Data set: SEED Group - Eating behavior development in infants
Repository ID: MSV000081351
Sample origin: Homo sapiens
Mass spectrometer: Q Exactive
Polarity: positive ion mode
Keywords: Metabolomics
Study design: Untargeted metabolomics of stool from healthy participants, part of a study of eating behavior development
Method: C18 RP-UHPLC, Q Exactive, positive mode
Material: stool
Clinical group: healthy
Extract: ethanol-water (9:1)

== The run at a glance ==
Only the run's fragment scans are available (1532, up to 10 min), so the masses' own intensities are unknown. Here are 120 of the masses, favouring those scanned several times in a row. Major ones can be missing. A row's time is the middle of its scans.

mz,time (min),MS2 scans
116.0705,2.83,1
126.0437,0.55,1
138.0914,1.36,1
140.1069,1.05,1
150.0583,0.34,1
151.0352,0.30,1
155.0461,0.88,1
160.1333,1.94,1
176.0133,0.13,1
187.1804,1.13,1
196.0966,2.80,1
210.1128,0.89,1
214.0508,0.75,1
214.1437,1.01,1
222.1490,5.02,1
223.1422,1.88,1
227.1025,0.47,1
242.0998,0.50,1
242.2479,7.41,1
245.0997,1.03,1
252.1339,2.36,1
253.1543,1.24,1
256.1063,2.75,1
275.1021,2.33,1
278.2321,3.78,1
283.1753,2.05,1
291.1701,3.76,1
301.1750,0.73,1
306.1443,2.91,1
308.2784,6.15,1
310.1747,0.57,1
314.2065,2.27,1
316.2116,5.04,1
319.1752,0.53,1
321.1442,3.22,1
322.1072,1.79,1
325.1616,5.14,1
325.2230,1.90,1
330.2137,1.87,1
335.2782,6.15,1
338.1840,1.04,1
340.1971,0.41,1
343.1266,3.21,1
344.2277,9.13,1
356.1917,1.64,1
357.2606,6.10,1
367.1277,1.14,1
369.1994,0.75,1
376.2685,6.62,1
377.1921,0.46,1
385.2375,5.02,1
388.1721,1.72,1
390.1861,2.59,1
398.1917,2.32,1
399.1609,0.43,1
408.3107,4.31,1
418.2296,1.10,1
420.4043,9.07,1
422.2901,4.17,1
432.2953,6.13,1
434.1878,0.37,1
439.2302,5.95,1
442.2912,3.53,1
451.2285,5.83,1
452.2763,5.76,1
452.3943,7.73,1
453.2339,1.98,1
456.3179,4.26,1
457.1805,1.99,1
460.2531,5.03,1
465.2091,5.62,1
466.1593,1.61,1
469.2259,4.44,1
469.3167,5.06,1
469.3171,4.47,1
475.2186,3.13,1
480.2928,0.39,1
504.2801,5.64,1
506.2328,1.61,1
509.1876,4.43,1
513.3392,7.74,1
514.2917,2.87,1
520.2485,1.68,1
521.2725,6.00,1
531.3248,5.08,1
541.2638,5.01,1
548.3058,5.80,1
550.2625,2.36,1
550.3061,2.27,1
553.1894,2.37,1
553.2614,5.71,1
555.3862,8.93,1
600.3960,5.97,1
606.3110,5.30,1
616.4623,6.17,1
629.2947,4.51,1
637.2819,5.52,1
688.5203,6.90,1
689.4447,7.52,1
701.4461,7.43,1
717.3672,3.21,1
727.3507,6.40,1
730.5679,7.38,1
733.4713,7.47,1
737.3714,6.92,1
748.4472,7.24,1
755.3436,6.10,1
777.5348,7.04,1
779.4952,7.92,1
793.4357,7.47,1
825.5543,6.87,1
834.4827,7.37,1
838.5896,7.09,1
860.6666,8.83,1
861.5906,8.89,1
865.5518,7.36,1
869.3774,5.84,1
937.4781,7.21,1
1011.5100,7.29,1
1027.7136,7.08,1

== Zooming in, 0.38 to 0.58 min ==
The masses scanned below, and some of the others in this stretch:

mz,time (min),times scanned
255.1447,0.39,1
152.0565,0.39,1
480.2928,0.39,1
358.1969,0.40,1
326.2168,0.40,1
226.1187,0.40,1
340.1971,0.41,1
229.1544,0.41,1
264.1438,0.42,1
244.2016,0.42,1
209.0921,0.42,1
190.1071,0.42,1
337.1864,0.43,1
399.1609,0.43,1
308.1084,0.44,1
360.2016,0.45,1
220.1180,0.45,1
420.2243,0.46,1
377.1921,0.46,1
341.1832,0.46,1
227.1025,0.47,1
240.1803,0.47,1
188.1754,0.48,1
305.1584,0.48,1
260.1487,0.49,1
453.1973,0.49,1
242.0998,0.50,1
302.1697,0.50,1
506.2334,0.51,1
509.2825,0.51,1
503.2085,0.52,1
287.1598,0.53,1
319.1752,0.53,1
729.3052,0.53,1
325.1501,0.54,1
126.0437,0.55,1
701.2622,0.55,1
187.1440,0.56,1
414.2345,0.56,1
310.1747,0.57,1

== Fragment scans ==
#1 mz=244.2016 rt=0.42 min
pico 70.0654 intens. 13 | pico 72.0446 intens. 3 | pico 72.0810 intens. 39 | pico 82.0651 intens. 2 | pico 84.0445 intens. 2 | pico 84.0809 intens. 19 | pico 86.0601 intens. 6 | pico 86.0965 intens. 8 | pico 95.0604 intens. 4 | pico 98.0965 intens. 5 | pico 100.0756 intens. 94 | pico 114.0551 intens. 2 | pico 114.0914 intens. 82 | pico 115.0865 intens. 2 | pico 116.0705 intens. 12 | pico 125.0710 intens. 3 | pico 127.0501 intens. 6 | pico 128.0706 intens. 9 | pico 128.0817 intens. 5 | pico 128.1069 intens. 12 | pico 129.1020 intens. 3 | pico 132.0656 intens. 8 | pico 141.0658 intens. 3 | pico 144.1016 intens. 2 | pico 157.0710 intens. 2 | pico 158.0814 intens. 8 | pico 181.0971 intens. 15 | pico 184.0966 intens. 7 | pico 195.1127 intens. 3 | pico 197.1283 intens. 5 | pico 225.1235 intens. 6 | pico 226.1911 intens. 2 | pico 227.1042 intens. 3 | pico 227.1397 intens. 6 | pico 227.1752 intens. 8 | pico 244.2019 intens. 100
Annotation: The ion is C12H26N3O2+. Estimated probability 1.00. Class: Carboxylic acids and derivatives.
Annotated peaks: 244.2019 = C12H26N3O2+ precursor; 227.1752 = C12H23N2O2+ loss of NH3; 128.1069 = C7H14NO+; 128.0817 = C5H10N3O+; 128.0706 = C6H10NO2+; 127.0501 = C5H7N2O2+; 116.0705 = C5H10NO2+; 114.0914 = C6H12NO+; 100.0756 = C5H10NO+; 98.0965 = C6H12N+; 86.0965 = C5H12N+; 86.0601 = C4H8NO+; 84.0809 = C5H10N+; 72.0810 = C4H10N+; 70.0654 = C4H8N+

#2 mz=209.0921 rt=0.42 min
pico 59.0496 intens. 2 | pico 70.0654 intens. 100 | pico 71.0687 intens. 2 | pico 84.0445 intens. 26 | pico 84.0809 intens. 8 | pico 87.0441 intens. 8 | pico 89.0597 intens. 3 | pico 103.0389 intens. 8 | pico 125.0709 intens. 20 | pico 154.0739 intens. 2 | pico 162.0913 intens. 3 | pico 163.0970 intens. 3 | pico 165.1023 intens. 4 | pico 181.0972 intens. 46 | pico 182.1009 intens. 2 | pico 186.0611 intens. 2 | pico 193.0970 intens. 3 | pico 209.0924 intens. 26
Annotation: The ion is C10H13N2O3+. Estimated probability 1.00. Class: Carboxylic acids and derivatives.
Annotated peaks: 209.0924 = C10H13N2O3+ precursor; 181.0972 = C9H13N2O2+ loss of CO; 165.1023 = C9H13N2O+ loss of CO2; 125.0709 = C6H9N2O+ loss of C4H4O2; 103.0389 = C4H7O3+; 87.0441 = C4H7O2+; 84.0809 = C5H10N+; 84.0445 = C4H6NO+; 70.0654 = C4H8N+
Ranked candidates: 0.21 1,7-diazatricyclo[7.3.0.03,7]dodecane-2,6,8-trione, O=C1C2CCC(=O)N2C(=O)C2CCCN12 as [M+H]+; 0.10 Cyclo(Pro-Glu), O=C(O)CCC1NC(=O)C2CCCN2C1=O as [M+H-H2O]+; 0.06 PyroGlu-Pro, O=C1CCC(C(=O)N2CCCC2C(=O)O)N1 as [M+H-H2O]+; 0.63 none of these

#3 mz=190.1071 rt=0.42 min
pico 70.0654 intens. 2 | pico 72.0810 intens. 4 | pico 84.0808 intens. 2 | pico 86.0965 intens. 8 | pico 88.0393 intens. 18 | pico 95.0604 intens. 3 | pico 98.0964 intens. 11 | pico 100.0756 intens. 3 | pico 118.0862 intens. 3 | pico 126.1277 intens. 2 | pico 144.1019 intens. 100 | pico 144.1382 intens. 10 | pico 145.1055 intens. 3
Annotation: The ion is C8H16NO4+. Estimated probability 1.00. Class: Carboxylic acids and derivatives.
Annotated peaks: 144.1019 = C7H14NO2+ loss of CH2O2; 98.0964 = C6H12N+ loss of C2H4O4; 88.0393 = C3H6NO2+; 86.0965 = C5H12N+; 72.0810 = C4H10N+

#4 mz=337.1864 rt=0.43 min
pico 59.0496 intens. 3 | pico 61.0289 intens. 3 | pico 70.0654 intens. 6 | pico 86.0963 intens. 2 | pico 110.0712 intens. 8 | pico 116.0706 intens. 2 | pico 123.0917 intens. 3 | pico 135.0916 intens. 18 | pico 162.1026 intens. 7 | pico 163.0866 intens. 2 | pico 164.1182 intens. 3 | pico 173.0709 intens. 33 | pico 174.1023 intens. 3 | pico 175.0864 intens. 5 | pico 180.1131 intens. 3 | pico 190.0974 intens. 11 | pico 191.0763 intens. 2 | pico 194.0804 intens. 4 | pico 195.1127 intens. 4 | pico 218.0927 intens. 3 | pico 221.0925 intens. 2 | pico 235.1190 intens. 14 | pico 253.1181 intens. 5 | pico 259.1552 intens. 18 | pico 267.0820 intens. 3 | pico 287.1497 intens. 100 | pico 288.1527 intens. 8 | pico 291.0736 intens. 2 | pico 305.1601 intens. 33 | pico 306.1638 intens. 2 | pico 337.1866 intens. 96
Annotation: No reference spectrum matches. Tentative formulas, best first: C16H25N4O4+, score 0.28. Precursor loses CH4O to 305.1601. By mass alone: 162.1026 C9H12N3+, 135.0916 C8H11N2+, 110.0712 C5H8N3+, 70.0654 C4H8N+.

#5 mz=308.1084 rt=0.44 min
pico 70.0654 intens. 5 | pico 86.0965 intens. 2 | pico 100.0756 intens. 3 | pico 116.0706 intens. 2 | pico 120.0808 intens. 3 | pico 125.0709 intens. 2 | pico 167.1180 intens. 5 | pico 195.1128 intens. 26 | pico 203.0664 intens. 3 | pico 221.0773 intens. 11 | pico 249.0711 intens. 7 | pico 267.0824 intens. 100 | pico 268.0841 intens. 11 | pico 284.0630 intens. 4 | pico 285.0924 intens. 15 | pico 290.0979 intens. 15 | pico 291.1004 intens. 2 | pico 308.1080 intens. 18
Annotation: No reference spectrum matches. Formula: undetermined. Precursor loses H2O to 290.0979. By mass alone: 70.0654 C4H8N+.

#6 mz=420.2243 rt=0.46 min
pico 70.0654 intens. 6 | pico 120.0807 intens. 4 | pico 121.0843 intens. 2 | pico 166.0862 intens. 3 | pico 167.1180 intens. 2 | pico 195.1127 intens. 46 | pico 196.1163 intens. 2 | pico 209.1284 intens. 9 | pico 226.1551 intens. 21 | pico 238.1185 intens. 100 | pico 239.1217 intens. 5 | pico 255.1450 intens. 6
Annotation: Ion C20H30N5O5+, likely [M+H]+ of C20H29N5O5; structure open. Estimated probability 0.85. Class: Carboxylic acids and derivatives.
Annotated peaks: 255.1450 = C11H19N4O3+; 238.1185 = C11H16N3O3+; 226.1551 = C11H20N3O2+; 209.1284 = C11H17N2O2+; 195.1127 = C10H15N2O2+; 120.0807 = C8H10N+; 70.0654 = C4H8N+
Ranked candidates for C20H29N5O5 [M+H]+: 0.12 NC(=O)NCCCC(NC(=O)C1CCCN1)C(=O)NC(Cc1ccccc1)C(=O)O (in silico); 0.88 none of these

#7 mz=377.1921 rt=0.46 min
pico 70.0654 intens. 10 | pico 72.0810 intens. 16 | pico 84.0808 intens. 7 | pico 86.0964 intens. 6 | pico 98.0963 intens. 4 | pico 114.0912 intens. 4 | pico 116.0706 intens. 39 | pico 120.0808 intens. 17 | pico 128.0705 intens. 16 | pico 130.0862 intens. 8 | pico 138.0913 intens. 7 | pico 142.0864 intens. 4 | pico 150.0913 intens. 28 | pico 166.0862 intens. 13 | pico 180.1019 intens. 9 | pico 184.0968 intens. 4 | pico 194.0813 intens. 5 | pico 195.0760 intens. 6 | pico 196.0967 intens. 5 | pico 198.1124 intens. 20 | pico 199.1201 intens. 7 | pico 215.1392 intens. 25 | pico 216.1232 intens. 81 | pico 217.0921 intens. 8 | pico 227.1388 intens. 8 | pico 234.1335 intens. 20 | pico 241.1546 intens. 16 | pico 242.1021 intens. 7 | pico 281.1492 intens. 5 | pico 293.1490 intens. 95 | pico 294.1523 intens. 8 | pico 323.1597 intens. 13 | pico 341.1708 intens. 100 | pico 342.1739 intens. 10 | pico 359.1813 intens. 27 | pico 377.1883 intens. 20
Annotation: Ion C16H29N2O8+, likely [M+H]+ of C16H28N2O8; structure open. Estimated probability 0.88. Class: Carboxylic acids and derivatives.
Annotated peaks: 377.1883 = C16H29N2O8+ precursor; 359.1813 = C16H27N2O7+ loss of H2O; 341.1708 = C16H25N2O6+ loss of 2 H2O; 323.1597 = C16H23N2O5+ loss of 3 H2O; 293.1490 = C15H21N2O4+; 281.1492 = C14H21N2O4+; 242.1021 = C11H16NO5+; 241.1546 = C12H21N2O3+; 234.1335 = C10H20NO5+; 227.1388 = C11H19N2O3+; 216.1232 = C10H18NO4+; 215.1392 = C10H19N2O3+; 198.1124 = C10H16NO3+; 196.0967 = C10H14NO3+; 195.0760 = C9H11N2O3+; 194.0813 = C10H12NO3+; 184.0968 = C9H14NO3+; 180.1019 = C10H14NO2+; 166.0862 = C9H12NO2+; 150.0913 = C9H12NO+; 142.0864 = C7H12NO2+; 138.0913 = C8H12NO+; 130.0862 = C6H12NO2+; 128.0705 = C6H10NO2+; 120.0808 = C8H10N+; 116.0706 = C5H10NO2+; 114.0912 = C6H12NO+; 86.0964 = C5H12N+; 84.0808 = C5H10N+; 72.0810 = C4H10N+; 70.0654 = C4H8N+
Ranked candidates for C16H28N2O8 [M+H]+: 0.09 CC(C)C(NCC(=O)C(O)C(O)C(O)CO)C(=O)N1CCCC1C(=O)O (in silico); 0.05 CC(C)C(NCC1(O)OC(CO)C(O)C1O)C(=O)N1CCCC1C(=O)O (in silico); 0.86 none of these

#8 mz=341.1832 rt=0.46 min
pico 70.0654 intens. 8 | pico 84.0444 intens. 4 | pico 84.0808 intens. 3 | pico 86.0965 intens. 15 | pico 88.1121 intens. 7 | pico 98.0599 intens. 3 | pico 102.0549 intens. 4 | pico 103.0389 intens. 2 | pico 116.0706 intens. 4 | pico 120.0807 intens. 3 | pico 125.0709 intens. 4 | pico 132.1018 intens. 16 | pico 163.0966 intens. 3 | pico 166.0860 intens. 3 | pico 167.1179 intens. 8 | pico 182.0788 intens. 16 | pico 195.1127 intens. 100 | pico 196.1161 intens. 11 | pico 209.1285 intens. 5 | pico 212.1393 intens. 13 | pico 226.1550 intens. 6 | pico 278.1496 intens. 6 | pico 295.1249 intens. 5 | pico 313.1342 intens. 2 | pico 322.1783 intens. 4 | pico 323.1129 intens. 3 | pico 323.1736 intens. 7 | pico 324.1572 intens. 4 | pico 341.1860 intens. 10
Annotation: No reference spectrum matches. Tentative formulas, best first: C15H25N4O5+, score 0.38. By mass alone: 167.1179 C9H15N2O+, 132.1018 C6H14NO2+, 88.1121 C5H14N+, 86.0965 C5H12N+, 70.0654 C4H8N+.

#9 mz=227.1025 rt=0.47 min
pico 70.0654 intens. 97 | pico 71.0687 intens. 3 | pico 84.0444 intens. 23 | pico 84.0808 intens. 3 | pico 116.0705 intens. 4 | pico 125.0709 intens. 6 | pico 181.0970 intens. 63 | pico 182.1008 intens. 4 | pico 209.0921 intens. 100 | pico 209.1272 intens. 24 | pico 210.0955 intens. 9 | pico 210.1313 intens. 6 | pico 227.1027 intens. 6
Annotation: The ion is C10H15N2O4+. Estimated probability 1.00. Class: Carboxylic acids and derivatives.
Annotated peaks: 227.1027 = C10H15N2O4+ precursor; 209.0921 = C10H13N2O3+ loss of H2O; 181.0970 = C9H13N2O2+ loss of CH2O2; 125.0709 = C6H9N2O+; 84.0444 = C4H6NO+; 70.0654 = C4H8N+

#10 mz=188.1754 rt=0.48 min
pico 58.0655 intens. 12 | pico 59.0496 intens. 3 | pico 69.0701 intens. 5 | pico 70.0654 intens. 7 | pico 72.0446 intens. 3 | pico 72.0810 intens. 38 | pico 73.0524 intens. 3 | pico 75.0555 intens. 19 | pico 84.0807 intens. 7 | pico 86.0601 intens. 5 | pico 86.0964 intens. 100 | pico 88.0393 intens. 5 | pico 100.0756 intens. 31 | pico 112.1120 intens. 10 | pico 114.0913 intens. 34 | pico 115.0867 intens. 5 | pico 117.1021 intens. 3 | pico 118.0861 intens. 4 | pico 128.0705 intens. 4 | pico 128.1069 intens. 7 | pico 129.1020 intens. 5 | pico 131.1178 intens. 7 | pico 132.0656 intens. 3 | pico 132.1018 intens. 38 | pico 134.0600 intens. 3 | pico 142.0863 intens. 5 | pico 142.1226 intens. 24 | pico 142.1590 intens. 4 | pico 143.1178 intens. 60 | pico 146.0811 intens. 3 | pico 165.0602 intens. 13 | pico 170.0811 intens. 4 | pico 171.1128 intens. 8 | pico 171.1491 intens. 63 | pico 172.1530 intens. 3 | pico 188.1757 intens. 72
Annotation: Ion C9H22N3O+, likely [M+H]+ of C9H21N3O; structure open. Estimated probability 0.74.
Annotated peaks: 188.1757 = C9H22N3O+ precursor; 171.1491 = C9H19N2O+ loss of NH3; 143.1178 = C7H15N2O+ loss of C2H7N; 142.1226 = C8H16NO+ loss of CH6N2; 131.1178 = C6H15N2O+ loss of C3H7N; 129.1020 = C6H13N2O+ loss of C3H9N; 128.1069 = C7H14NO+ loss of C2H8N2; 115.0867 = C5H11N2O+ loss of C4H11N; 114.0913 = C6H12NO+ loss of C3H10N2; 112.1120 = C7H14N+ loss of C2H8N2O; 100.0756 = C5H10NO+ loss of C4H12N2; 86.0964 = C5H12N+; 86.0601 = C4H8NO+; 84.0807 = C5H10N+; 75.0555 = C2H7N2O+; 72.0810 = C4H10N+; 70.0654 = C4H8N+; 69.0701 = C5H9+; 58.0655 = C3H8N+
Ranked candidates for C9H21N3O [M+H]+: 0.07 N1-Acetylspermidine, CC(=O)NCCCNCCCCN; 0.04 N8-Acetylspermidine, CC(=O)NCCCCNCCCN; 0.89 none of these

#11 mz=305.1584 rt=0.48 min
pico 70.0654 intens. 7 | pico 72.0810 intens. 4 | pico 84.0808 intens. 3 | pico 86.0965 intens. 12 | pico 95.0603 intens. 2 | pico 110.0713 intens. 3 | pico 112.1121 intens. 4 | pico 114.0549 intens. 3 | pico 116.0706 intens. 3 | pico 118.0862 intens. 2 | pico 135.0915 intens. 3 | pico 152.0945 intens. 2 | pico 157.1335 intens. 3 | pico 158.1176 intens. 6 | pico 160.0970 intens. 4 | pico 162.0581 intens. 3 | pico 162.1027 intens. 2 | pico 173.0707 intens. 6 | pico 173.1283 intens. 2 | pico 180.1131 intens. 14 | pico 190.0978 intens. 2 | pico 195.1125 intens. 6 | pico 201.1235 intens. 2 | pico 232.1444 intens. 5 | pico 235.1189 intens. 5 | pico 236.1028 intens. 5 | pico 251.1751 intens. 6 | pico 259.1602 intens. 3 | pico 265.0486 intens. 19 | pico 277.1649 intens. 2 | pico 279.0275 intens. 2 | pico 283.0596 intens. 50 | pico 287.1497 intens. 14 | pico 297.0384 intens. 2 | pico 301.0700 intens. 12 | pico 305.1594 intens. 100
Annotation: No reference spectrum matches. Formula: undetermined. By mass alone: 160.0970 C7H14NO3+, 158.1176 C8H16NO2+, 157.1335 C8H17N2O+, 135.0915 C8H11N2+, 116.0706 C5H10NO2+, 114.0549 C5H8NO2+, 112.1121 C7H14N+, 110.0713 C5H8N3+, 86.0965 C5H12N+, 84.0808 C5H10N+, 72.0810 C4H10N+, 70.0654 C4H8N+. Often a marker: 86.0965 (leucine or isoleucine immonium); isomers are possible.

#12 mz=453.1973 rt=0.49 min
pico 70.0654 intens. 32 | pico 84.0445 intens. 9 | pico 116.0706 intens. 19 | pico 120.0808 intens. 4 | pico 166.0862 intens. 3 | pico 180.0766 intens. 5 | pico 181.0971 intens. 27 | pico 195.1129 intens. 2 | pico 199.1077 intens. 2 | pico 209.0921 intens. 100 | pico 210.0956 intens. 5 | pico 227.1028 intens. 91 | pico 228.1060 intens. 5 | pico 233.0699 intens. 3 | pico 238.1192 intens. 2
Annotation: The ion is C20H29N4O8+. Estimated probability 0.93.
Annotated peaks: 227.1028 = C10H15N2O4+; 209.0921 = C10H13N2O3+; 181.0971 = C9H13N2O2+; 180.0766 = C8H10N3O2+; 120.0808 = C8H10N+; 116.0706 = C5H10NO2+; 84.0445 = C4H6NO+; 70.0654 = C4H8N+

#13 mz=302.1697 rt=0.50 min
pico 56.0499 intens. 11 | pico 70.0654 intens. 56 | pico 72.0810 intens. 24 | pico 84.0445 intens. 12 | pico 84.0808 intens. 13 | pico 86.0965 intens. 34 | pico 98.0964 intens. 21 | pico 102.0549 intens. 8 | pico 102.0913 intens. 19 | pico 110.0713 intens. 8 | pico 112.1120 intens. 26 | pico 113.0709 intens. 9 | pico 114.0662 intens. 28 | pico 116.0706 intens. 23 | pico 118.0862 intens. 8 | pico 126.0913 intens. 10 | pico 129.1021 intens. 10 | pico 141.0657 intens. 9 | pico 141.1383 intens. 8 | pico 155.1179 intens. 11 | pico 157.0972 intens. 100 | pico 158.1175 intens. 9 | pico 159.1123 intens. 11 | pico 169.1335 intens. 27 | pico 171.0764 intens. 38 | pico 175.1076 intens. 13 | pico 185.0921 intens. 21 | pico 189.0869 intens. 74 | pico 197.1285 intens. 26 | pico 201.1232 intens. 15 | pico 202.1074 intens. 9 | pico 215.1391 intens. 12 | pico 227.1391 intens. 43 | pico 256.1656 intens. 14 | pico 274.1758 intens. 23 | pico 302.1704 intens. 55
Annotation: Ion C13H24N3O5+, likely [M+H]+ of C13H23N3O5; structure open. Estimated probability 0.73.
Annotated peaks: 302.1704 = C13H24N3O5+ precursor; 274.1758 = C12H24N3O4+ loss of CO; 256.1656 = C12H22N3O3+ loss of CH2O2; 227.1391 = C11H19N2O3+ loss of C2H5NO2; 215.1391 = C10H19N2O3+ loss of C3H5NO2; 202.1074 = C9H16NO4+; 201.1232 = C9H17N2O3+; 197.1285 = C10H17N2O2+; 189.0869 = C7H13N2O4+; 185.0921 = C8H13N2O3+; 175.1076 = C7H15N2O3+; 171.0764 = C7H11N2O3+; 169.1335 = C9H17N2O+; 159.1123 = C7H15N2O2+; 158.1175 = C8H16NO2+; 157.0972 = C7H13N2O2+; 155.1179 = C8H15N2O+; 141.1383 = C8H17N2+; 141.0657 = C6H9N2O2+; 129.1021 = C6H13N2O+; 126.0913 = C7H12NO+; 118.0862 = C5H12NO2+; 116.0706 = C5H10NO2+; 114.0662 = C4H8N3O+; 113.0709 = C5H9N2O+; 112.1120 = C7H14N+; 110.0713 = C5H8N3+; 102.0913 = C5H12NO+; 102.0549 = C4H8NO2+; 98.0964 = C6H12N+; 86.0965 = C5H12N+; 84.0808 = C5H10N+; 84.0445 = C4H6NO+; 72.0810 = C4H10N+; 70.0654 = C4H8N+; 56.0499 = C3H6N+

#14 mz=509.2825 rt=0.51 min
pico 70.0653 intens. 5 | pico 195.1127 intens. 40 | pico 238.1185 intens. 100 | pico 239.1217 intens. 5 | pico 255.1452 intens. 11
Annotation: The ion is C22H37N8O6+. Estimated probability 0.91.
Annotated peaks: 255.1452 = C11H19N4O3+; 238.1185 = C11H16N3O3+; 195.1127 = C10H15N2O2+; 70.0653 = C4H8N+
Ranked candidates for C11H18N4O3 [2M+H]+: 0.22 NC(=O)NCCCC1NC(=O)C2CCCN2C1=O (in silico); 0.78 none of these

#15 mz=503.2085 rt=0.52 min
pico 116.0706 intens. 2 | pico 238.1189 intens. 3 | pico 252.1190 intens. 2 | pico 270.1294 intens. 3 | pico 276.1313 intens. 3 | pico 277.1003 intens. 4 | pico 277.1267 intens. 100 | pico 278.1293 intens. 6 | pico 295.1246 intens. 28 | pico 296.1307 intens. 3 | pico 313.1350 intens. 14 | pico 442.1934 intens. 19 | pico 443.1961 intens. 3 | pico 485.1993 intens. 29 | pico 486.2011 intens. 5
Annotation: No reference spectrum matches. Tentative formulas, best first: C28H28FN4O4+, score 0.12. Precursor loses H2O to 485.1993.

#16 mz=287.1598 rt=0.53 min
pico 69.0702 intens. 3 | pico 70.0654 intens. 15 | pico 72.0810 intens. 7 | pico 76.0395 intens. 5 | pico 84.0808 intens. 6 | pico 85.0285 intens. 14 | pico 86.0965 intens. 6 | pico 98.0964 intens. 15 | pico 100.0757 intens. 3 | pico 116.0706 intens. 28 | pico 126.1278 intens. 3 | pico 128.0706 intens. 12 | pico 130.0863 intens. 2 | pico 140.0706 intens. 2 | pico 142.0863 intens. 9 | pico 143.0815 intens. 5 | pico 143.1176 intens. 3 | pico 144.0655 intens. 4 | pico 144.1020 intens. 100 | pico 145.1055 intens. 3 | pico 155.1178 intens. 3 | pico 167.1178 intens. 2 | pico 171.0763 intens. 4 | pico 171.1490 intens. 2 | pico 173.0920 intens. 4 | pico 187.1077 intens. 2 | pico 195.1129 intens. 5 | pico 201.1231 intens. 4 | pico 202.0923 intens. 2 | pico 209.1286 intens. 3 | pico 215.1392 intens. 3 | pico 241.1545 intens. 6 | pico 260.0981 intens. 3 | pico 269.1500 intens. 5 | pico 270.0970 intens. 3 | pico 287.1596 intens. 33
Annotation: Ion C13H23N2O5+, likely [M+H]+ of C13H22N2O5; structure open. Estimated probability 0.94. Class: Carboxylic acids and derivatives.
Annotated peaks: 287.1596 = C13H23N2O5+ precursor; 269.1500 = C13H21N2O4+ loss of H2O; 241.1545 = C12H21N2O3+ loss of CH2O2; 195.1129 = C10H15N2O2+ loss of C3H8O3; 173.0920 = C7H13N2O3+; 171.0763 = C7H11N2O3+; 144.1020 = C7H14NO2+; 144.0655 = C6H10NO3+; 143.0815 = C6H11N2O2+; 142.0863 = C7H12NO2+; 128.0706 = C6H10NO2+; 116.0706 = C5H10NO2+; 98.0964 = C6H12N+; 86.0965 = C5H12N+; 85.0285 = C4H5O2+; 84.0808 = C5H10N+; 76.0395 = C2H6NO2+; 72.0810 = C4H10N+; 70.0654 = C4H8N+

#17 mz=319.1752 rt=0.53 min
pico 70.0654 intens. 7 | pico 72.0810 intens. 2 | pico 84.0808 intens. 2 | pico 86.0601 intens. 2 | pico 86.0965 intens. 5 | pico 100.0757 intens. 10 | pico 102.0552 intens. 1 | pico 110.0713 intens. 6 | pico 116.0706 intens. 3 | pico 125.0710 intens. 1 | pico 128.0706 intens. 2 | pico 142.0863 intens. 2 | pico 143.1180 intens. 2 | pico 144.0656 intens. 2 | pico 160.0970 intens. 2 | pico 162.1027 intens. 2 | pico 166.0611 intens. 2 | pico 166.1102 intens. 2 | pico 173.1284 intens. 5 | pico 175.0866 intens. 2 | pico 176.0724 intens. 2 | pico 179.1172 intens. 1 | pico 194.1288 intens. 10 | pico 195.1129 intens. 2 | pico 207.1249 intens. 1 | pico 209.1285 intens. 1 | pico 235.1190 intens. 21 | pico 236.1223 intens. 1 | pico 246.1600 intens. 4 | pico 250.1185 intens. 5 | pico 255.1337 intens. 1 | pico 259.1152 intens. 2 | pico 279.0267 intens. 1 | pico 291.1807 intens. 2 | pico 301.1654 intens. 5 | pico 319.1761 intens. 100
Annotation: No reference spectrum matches. Tentative formulas, best first: C16H23N4O3+, score 0.55. If right, neutral C16H22N4O3, [M+H]+. If C16H23N4O3+: peaks explained: 301.1654 C16H21N4O2+, 291.1807 C15H23N4O2+, 250.1185 C12H16N3O3+, 246.1600 C14H20N3O+, 235.1190 C11H15N4O2+, 209.1285 C11H17N2O2+, 207.1249 C10H15N4O+, 195.1129 C10H15N2O2+, 194.1288 C10H16N3O+, 179.1172 C10H15N2O+, 175.0866 C10H11N2O+, 173.1284 C8H17N2O2+, 166.0611 C7H8N3O2+, 162.1027 C9H12N3+, 160.0970 C7H14NO3+, 144.0656 C6H10NO3+, 143.1180 C7H15N2O+, 142.0863 C7H12NO2+, 128.0706 C6H10NO2+, 125.0710 C6H9N2O+, 116.0706 C5H10NO2+, 110.0713 C5H8N3+, 102.0552 C4H8NO2+, 100.0757 C5H10NO+, 86.0965 C5H12N+, 86.0601 C4H8NO+, 84.0808 C5H10N+, 72.0810 C4H10N+, 70.0654 C4H8N+. Precursor loses H2O to 301.1654.

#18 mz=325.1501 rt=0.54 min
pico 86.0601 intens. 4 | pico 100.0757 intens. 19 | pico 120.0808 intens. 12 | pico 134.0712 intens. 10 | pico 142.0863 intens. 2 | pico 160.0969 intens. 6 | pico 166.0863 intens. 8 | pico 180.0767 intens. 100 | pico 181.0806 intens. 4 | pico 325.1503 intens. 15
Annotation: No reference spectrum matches. Tentative formulas, best first: C14H21N4O5+, score 0.87. If right, neutral C14H20N4O5, [M+H]+. If C14H21N4O5+: fragments: 180.0767 C8H10N3O2+, 166.0863 C9H12NO2+, 160.0969 C7H14NO3+, 134.0712 C7H8N3+, 120.0808 C8H10N+, 100.0757 C5H10NO+, 86.0601 C4H8NO+.

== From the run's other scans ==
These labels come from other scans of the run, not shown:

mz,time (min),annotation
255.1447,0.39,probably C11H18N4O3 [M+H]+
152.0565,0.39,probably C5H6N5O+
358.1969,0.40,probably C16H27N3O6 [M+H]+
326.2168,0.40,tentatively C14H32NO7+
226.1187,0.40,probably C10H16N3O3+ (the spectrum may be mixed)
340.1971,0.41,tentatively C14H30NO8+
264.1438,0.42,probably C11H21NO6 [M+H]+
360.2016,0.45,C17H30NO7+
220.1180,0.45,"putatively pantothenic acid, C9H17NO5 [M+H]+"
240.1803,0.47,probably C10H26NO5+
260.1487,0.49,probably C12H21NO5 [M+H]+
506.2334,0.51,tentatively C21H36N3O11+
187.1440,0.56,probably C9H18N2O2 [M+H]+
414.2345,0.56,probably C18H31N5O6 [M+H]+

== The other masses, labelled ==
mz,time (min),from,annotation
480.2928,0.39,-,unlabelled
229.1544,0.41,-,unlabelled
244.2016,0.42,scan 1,C12H26N3O2+
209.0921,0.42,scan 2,C10H13N2O3+
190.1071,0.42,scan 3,C8H16NO4+
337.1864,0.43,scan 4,unlabelled
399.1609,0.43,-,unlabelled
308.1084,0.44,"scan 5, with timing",probably [M+2Na-H]+ of the molecule that gives 264.1438 (C11H21NO6)
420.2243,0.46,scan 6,probably C20H29N5O5 [M+H]+
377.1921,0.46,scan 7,probably C16H28N2O8 [M+H]+
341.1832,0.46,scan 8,unlabelled
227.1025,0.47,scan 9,C10H15N2O4+
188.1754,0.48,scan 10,probably C9H21N3O [M+H]+
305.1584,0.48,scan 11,unlabelled
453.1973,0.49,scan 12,C20H29N4O8+
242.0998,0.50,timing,probably [M+Na]+ of the molecule that gives 220.1180 (putatively pantothenic acid)
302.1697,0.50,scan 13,probably C13H23N3O5 [M+H]+
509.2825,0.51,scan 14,C22H37N8O6+
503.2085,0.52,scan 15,unlabelled
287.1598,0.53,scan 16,probably C13H22N2O5 [M+H]+
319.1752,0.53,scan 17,unlabelled
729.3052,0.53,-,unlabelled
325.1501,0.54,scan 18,unlabelled
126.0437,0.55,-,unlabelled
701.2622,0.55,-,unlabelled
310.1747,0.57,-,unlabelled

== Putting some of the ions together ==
- At 0.42 min, 2 masses probably come from one molecule, C11H21NO6: 264.1438 [M+H]+ and 308.1084 [M+2Na-H]+.
- At 0.45 min, 2 masses probably come from one molecule, putatively pantothenic acid (C9H17NO5): 220.1180 [M+H]+ and 242.0998 [M+Na]+.